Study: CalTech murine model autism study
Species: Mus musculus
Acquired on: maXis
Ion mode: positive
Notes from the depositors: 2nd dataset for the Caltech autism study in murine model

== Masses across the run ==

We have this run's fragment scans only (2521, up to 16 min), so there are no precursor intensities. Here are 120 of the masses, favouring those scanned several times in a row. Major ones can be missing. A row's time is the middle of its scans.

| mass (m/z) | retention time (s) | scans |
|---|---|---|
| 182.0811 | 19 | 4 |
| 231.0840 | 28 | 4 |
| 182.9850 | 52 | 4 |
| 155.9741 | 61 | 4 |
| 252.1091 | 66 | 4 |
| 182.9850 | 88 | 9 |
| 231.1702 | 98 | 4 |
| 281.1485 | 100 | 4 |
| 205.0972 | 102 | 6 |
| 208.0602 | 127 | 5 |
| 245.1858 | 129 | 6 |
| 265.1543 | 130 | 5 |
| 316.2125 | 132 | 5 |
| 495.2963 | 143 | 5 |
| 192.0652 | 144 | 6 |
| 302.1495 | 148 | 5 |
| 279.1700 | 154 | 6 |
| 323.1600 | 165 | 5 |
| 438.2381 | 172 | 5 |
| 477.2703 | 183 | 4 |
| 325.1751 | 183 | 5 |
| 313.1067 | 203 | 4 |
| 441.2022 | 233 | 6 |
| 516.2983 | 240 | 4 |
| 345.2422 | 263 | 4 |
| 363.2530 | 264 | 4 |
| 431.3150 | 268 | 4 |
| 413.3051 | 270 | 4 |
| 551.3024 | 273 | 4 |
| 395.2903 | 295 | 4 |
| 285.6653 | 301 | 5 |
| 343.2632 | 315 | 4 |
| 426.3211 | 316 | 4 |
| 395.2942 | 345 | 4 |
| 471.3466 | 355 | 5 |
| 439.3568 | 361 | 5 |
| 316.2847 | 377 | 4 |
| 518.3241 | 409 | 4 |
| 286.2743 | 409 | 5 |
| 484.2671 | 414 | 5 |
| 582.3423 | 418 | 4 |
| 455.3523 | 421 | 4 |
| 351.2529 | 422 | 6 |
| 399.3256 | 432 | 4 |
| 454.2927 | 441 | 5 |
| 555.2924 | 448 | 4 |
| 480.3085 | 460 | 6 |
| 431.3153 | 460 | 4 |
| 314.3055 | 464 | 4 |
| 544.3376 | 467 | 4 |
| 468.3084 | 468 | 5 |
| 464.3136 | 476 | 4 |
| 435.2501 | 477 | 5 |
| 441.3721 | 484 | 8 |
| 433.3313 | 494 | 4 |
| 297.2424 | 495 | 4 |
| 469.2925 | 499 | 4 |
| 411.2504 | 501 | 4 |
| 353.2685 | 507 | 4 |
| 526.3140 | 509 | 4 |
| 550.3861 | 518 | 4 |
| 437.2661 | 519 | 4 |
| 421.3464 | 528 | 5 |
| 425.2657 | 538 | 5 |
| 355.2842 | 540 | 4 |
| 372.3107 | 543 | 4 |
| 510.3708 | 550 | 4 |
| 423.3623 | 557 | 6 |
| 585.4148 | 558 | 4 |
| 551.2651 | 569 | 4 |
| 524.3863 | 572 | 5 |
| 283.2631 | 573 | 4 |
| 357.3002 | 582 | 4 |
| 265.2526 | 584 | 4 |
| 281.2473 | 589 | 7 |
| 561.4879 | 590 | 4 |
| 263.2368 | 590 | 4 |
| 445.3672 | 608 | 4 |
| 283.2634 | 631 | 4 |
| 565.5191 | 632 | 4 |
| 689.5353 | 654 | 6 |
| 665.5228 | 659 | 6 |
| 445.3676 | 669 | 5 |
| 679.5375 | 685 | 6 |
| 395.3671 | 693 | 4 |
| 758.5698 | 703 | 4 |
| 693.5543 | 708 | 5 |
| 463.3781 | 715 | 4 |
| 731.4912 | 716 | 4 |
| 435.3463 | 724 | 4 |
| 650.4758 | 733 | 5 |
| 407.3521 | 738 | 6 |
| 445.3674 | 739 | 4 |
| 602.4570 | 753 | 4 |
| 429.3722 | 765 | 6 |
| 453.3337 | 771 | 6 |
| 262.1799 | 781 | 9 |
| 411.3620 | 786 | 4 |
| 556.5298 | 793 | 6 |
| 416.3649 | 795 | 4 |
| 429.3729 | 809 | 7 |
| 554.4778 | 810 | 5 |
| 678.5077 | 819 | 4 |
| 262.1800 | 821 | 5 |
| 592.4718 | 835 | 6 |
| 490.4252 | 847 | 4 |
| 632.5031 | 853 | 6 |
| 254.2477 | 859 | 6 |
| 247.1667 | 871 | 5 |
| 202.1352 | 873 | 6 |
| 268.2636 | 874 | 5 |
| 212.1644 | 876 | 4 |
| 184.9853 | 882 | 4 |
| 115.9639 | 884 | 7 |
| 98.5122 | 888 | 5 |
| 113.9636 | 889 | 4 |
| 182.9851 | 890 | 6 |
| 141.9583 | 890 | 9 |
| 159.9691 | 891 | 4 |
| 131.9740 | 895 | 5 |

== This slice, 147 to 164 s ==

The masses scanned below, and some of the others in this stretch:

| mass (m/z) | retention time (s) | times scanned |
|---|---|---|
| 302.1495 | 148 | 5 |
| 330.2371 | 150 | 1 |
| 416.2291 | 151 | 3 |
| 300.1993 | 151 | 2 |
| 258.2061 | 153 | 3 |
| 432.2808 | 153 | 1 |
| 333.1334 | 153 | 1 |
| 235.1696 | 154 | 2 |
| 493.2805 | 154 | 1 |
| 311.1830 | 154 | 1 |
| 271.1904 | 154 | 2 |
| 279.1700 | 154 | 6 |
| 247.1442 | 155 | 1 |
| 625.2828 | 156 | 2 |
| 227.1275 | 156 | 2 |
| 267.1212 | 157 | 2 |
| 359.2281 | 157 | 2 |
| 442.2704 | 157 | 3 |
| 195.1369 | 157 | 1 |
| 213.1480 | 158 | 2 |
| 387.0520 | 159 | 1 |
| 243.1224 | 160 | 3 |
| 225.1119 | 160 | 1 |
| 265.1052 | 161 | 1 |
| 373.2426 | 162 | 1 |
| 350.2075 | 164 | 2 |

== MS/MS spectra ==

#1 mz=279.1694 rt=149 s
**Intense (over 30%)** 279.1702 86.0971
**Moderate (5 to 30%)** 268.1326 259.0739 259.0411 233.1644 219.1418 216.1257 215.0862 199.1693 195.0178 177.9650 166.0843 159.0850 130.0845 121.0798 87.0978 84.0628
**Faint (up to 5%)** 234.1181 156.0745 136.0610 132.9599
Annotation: Ion formula probably C15H23N2O3+. (p = 0.59). Class: Carboxylic acids and derivatives.
Peak assignments: m/z 86.0971 C5H12N+ | m/z 233.1644 C14H21N2O+ (CH2O2 lost) | m/z 279.1702 C15H23N2O3+ precursor

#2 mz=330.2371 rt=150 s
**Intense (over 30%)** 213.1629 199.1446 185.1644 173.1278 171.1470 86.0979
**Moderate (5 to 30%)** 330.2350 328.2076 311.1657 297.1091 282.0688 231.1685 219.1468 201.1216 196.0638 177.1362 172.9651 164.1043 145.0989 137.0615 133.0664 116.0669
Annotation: Ion formula probably C16H32N3O4+. A better scan would help confirm this.

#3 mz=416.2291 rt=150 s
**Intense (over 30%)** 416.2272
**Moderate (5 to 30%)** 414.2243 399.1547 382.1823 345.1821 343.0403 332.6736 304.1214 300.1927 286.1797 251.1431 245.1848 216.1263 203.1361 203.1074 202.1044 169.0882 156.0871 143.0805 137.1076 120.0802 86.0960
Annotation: Small ions: 137.1076 C8H13N2+, 120.0802 C8H10N+, 86.0960 C5H12N+. Formula: undetermined. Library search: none.

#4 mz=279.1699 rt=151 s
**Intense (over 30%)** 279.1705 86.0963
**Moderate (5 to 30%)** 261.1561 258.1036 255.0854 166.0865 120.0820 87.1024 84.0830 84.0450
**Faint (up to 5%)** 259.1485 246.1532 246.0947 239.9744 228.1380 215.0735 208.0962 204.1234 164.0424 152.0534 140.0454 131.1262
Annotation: Tentatively H-Ile-Phe, CCC(C)C(N)C(=O)NC(Cc1ccccc1)C(=O)O or a related isomer (C15H22N2O3, [M+H]+). (p = 0.52).
Peak assignments: m/z 84.0450 C4H6NO+ | m/z 86.0963 C5H12N+ | m/z 166.0865 C9H12NO2+ | m/z 279.1705 C15H23N2O3+ precursor

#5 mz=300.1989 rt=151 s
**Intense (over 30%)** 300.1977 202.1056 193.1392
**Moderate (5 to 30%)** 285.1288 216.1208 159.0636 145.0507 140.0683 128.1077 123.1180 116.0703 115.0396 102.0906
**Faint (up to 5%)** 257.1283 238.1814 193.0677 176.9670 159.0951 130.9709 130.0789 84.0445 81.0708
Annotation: Small ions: 116.0703 C5H10NO2+, 84.0445 C4H6NO+. Formula: undetermined. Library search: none.

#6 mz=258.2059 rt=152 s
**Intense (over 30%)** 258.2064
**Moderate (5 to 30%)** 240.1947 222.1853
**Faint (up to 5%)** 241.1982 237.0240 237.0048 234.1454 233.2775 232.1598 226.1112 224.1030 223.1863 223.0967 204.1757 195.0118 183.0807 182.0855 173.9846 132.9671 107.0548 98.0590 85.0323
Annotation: Ion C14H28NO3+, likely [M+H]+ of C14H27NO3; structure open. (p = 0.81).
Peak assignments: m/z 222.1853 C14H24NO+ (2 H2O lost) | m/z 240.1947 C14H26NO2+ (H2O lost) | m/z 258.2064 C14H28NO3+ precursor

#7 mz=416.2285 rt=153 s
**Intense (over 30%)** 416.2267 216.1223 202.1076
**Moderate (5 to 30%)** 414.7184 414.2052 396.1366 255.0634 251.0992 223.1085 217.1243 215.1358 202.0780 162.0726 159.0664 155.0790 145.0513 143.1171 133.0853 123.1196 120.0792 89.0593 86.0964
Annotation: Small ions: 159.0664 C8H7N4+, 89.0593 C4H9O2+, 86.0964 C5H12N+. Tentative formulas, best first: C21H30N5O4+ 0.10. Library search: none.

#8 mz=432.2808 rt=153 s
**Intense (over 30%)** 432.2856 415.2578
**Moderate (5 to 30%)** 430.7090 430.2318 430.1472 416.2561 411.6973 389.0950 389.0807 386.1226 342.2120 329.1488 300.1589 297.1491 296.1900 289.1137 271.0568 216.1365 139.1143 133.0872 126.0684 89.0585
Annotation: Ion formula probably C18H42NO10+. The call may need more than this one scan.

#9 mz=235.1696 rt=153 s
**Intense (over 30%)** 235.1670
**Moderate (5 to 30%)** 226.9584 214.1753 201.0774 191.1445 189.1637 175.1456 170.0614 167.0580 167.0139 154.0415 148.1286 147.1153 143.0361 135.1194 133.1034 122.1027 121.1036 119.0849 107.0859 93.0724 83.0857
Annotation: Precursor loses CH2O2 to 189.1637. Small ions: 119.0849 C9H11+, 107.0859 C8H11+, 83.0857 C6H11+. Formula: undetermined. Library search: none.

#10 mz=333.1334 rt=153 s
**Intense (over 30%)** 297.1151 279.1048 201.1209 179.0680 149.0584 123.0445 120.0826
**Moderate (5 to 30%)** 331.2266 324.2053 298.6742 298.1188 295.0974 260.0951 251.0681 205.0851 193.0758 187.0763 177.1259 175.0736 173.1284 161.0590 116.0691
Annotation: Precursor loses C6H10O4 to 187.0763. Small ions: 173.1284 C8H17N2O2+, 123.0445 C7H7O2+. Formula: undetermined. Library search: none.

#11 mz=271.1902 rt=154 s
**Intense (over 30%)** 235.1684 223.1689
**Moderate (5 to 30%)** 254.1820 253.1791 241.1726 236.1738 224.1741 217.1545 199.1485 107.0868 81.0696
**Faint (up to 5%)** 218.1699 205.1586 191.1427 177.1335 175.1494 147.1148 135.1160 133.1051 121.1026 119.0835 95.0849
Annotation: Ion C15H27O4+, likely [M+H]+ of C15H26O4; structure open. (p = 0.81).
Peak assignments: m/z 81.0696 C6H9+ | m/z 191.1427 C13H19O+ | m/z 199.1485 C15H19+ | m/z 223.1689 C14H23O2+ (CH4O2 lost) | m/z 235.1684 C15H23O2+ (2 H2O lost) | m/z 253.1791 C15H25O3+ (H2O lost)

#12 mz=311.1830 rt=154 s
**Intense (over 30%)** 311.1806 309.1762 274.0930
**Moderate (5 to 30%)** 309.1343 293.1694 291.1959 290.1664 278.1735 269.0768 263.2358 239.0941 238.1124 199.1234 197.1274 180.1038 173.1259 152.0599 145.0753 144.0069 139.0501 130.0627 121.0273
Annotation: Small ions: 145.0753 C9H9N2+. Formula: undetermined. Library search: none.

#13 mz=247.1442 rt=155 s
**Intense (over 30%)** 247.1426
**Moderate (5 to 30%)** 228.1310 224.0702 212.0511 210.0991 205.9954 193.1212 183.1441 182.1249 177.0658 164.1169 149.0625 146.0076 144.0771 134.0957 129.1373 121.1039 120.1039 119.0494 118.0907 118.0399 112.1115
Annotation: Ion formula probably C14H19N2O2+. The call may need more than this one scan.

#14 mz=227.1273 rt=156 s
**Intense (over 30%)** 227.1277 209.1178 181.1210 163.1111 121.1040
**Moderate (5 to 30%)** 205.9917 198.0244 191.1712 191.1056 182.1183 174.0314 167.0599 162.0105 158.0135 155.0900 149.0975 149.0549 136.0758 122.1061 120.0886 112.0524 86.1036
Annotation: Composition C12H19O4+; not identified further.

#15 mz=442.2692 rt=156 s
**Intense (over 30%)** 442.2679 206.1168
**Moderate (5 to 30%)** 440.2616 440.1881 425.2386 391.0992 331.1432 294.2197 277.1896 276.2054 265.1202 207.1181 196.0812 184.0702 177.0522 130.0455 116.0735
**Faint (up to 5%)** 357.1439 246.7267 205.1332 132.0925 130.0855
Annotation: Ion formula probably C25H36N3O4+.

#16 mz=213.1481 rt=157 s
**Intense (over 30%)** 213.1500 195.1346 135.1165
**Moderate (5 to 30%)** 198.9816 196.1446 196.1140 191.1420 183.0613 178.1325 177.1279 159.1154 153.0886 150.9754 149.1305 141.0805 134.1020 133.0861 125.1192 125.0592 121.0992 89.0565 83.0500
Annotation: Ion C12H21O3+, likely [M+H]+ of C12H20O3; structure open. (p = 0.90).
Peak assignments: m/z 125.0592 C7H9O2+ (C5H12O lost) | m/z 135.1165 C10H15+ (C2H6O3 lost) | m/z 177.1279 C12H17O+ (2 H2O lost) | m/z 213.1500 C12H21O3+ precursor
Structure candidates for C12H20O3 [M+H]+, most likely first: Dihydrojasmonic Acid, CCCCCC1C(=O)CCC1CC(=O)O: 0.23 | cucurbic acid, CCC=CCC1C(O)CCC1CC(=O)O: 0.05 | other: 0.72

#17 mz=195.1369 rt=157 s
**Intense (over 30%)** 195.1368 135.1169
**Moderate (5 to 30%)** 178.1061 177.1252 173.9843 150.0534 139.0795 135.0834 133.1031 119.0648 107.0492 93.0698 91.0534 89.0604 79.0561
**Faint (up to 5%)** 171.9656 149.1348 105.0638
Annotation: Comes out with scan 16, and together they fit one molecule, C12H20O3, as [M+H]+ there and [M+H-H2O]+ here. So this ion is probably C12H19O2+.
Peak assignments: m/z 91.0534 C7H7+ | m/z 93.0698 C7H9+ | m/z 107.0492 C7H7O+ (C5H12O lost) | m/z 135.1169 C10H15+ (C2H4O2 lost) | m/z 195.1368 C12H19O2+ precursor

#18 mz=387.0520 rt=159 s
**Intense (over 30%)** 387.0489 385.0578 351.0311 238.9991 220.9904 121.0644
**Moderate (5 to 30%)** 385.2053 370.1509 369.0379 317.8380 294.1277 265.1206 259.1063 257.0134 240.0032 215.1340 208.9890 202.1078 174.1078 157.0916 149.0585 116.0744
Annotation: Precursor loses 2 H2O to 351.0311. Small ions: 121.0644 C8H9O+. Tentative formulas, best first: C14H16ClN4O5S+ 0.08. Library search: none.

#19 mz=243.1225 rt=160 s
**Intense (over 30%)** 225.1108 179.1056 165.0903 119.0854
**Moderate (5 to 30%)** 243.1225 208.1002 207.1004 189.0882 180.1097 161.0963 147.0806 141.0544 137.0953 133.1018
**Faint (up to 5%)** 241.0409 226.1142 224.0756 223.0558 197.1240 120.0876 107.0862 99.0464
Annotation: Ion C12H19O5+, likely [M+H]+ of C12H18O5; structure open. (p = 0.97).
Peak assignments: m/z 107.0862 C8H11+ | m/z 119.0854 C9H11+ | m/z 133.1018 C10H13+ | m/z 137.0953 C9H13O+ | m/z 141.0544 C7H9O3+ | m/z 147.0806 C10H11O+ | m/z 161.0963 C11H13O+ | m/z 165.0903 C10H13O2+ (C2H6O3 lost) | m/z 179.1056 C11H15O2+ (CH2O2 + H2O lost) | m/z 207.1004 C12H15O3+ (2 H2O lost) | m/z 225.1108 C12H17O4+ (H2O lost) | m/z 243.1225 C12H19O5+ precursor
Structure candidates for C12H18O5 [M+H]+, most likely first: O=C(O)CCC12CCCCC1(O)OC(=O)CC2: 0.10 | O=C(O)CCC1(CCC(=O)O)CCCCC1=O: 0.09 | O=C(O)CCCCC1C(=O)CCC1CC(=O)O (in silico): 0.07 | CC1CCC(CC(=O)O)C(CCC(=O)O)C1=O: 0.05 | 3-[3-(2-carboxyethyl)-2-oxocyclohexyl]propanoic acid, O=C(O)CCC1CCCC(CCC(=O)O)C1=O: 0.04 | other: 0.65

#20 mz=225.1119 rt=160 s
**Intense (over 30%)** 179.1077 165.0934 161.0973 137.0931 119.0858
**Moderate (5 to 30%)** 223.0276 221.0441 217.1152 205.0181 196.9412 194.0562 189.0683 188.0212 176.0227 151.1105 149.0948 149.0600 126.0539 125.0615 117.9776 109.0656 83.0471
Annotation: Elutes with scan 19, and together they fit one molecule, C12H18O5, as [M+H]+ there and [M+H-H2O]+ here. The ion is then C12H17O4+.

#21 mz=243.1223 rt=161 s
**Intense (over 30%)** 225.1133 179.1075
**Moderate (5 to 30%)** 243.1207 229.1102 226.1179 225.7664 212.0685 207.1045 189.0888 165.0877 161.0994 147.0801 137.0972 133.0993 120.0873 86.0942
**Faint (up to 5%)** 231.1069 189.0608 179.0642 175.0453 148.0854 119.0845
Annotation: Composition C12H19O5+; not identified further. This ion alone may not settle the call.

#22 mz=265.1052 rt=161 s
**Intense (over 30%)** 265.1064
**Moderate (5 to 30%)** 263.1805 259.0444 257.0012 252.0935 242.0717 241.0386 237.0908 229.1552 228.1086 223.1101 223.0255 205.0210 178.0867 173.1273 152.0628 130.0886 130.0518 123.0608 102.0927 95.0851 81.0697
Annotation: Comes out with scan 19, and the two masses fit one molecule, C12H18O5, as [M+H]+ there and [M+Na]+ here. From this scan alone: Small ions: 95.0851 C7H11+, 81.0697 C6H9+. Formula: undetermined. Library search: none.

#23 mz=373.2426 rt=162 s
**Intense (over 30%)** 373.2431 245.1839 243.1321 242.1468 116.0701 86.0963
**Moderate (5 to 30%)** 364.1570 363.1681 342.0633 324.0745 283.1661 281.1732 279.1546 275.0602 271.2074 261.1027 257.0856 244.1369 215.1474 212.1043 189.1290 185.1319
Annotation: Small ions: 116.0701 C5H10NO2+, 86.0963 C5H12N+. Formula: undetermined. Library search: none.

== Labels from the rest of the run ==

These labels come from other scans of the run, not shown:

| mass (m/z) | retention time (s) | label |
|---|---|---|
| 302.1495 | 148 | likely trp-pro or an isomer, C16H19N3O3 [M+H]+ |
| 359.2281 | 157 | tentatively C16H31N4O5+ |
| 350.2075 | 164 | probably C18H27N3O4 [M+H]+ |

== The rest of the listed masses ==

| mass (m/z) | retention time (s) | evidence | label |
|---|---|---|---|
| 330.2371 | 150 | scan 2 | tentatively C16H32N3O4+ |
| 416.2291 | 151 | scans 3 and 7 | unassigned |
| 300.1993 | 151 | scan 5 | unassigned |
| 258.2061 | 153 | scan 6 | probably C14H27NO3 [M+H]+ |
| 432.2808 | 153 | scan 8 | tentatively C18H42NO10+ |
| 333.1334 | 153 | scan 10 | unassigned |
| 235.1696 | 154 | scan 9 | unassigned |
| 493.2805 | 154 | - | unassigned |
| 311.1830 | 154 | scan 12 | unassigned |
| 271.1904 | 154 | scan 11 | probably C15H26O4 [M+H]+ |
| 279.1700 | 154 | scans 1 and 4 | tentatively H-Ile-Phe or an isomer, C15H22N2O3 [M+H]+ |
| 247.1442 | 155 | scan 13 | tentatively C14H19N2O2+ |
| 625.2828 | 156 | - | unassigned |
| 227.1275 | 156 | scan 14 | probably C12H19O4+ |
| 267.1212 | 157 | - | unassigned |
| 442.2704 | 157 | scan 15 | tentatively C25H36N3O4+ |
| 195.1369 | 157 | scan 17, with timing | probably [M+H-H2O]+ of the molecule that gives 213.1480 (C12H20O3) |
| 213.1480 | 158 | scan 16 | probably C12H20O3 [M+H]+ |
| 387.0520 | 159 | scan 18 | unassigned |
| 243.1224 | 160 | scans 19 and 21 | probably C12H18O5 [M+H]+ |
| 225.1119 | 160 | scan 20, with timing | probably [M+H-H2O]+ of the molecule that gives 243.1224 (C12H18O5) |
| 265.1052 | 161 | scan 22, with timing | probably [M+Na]+ of the molecule that gives 243.1224 (C12H18O5) |
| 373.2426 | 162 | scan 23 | unassigned |

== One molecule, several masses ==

- At 158 s, 2 masses probably come from one molecule, C12H20O3: 213.1480 [M+H]+ and 195.1369 [M+H-H2O]+.
- At 160 s, 3 masses probably come from one molecule, C12H18O5: 243.1224 [M+H]+, 265.1052 [M+Na]+ and 225.1119 [M+H-H2O]+.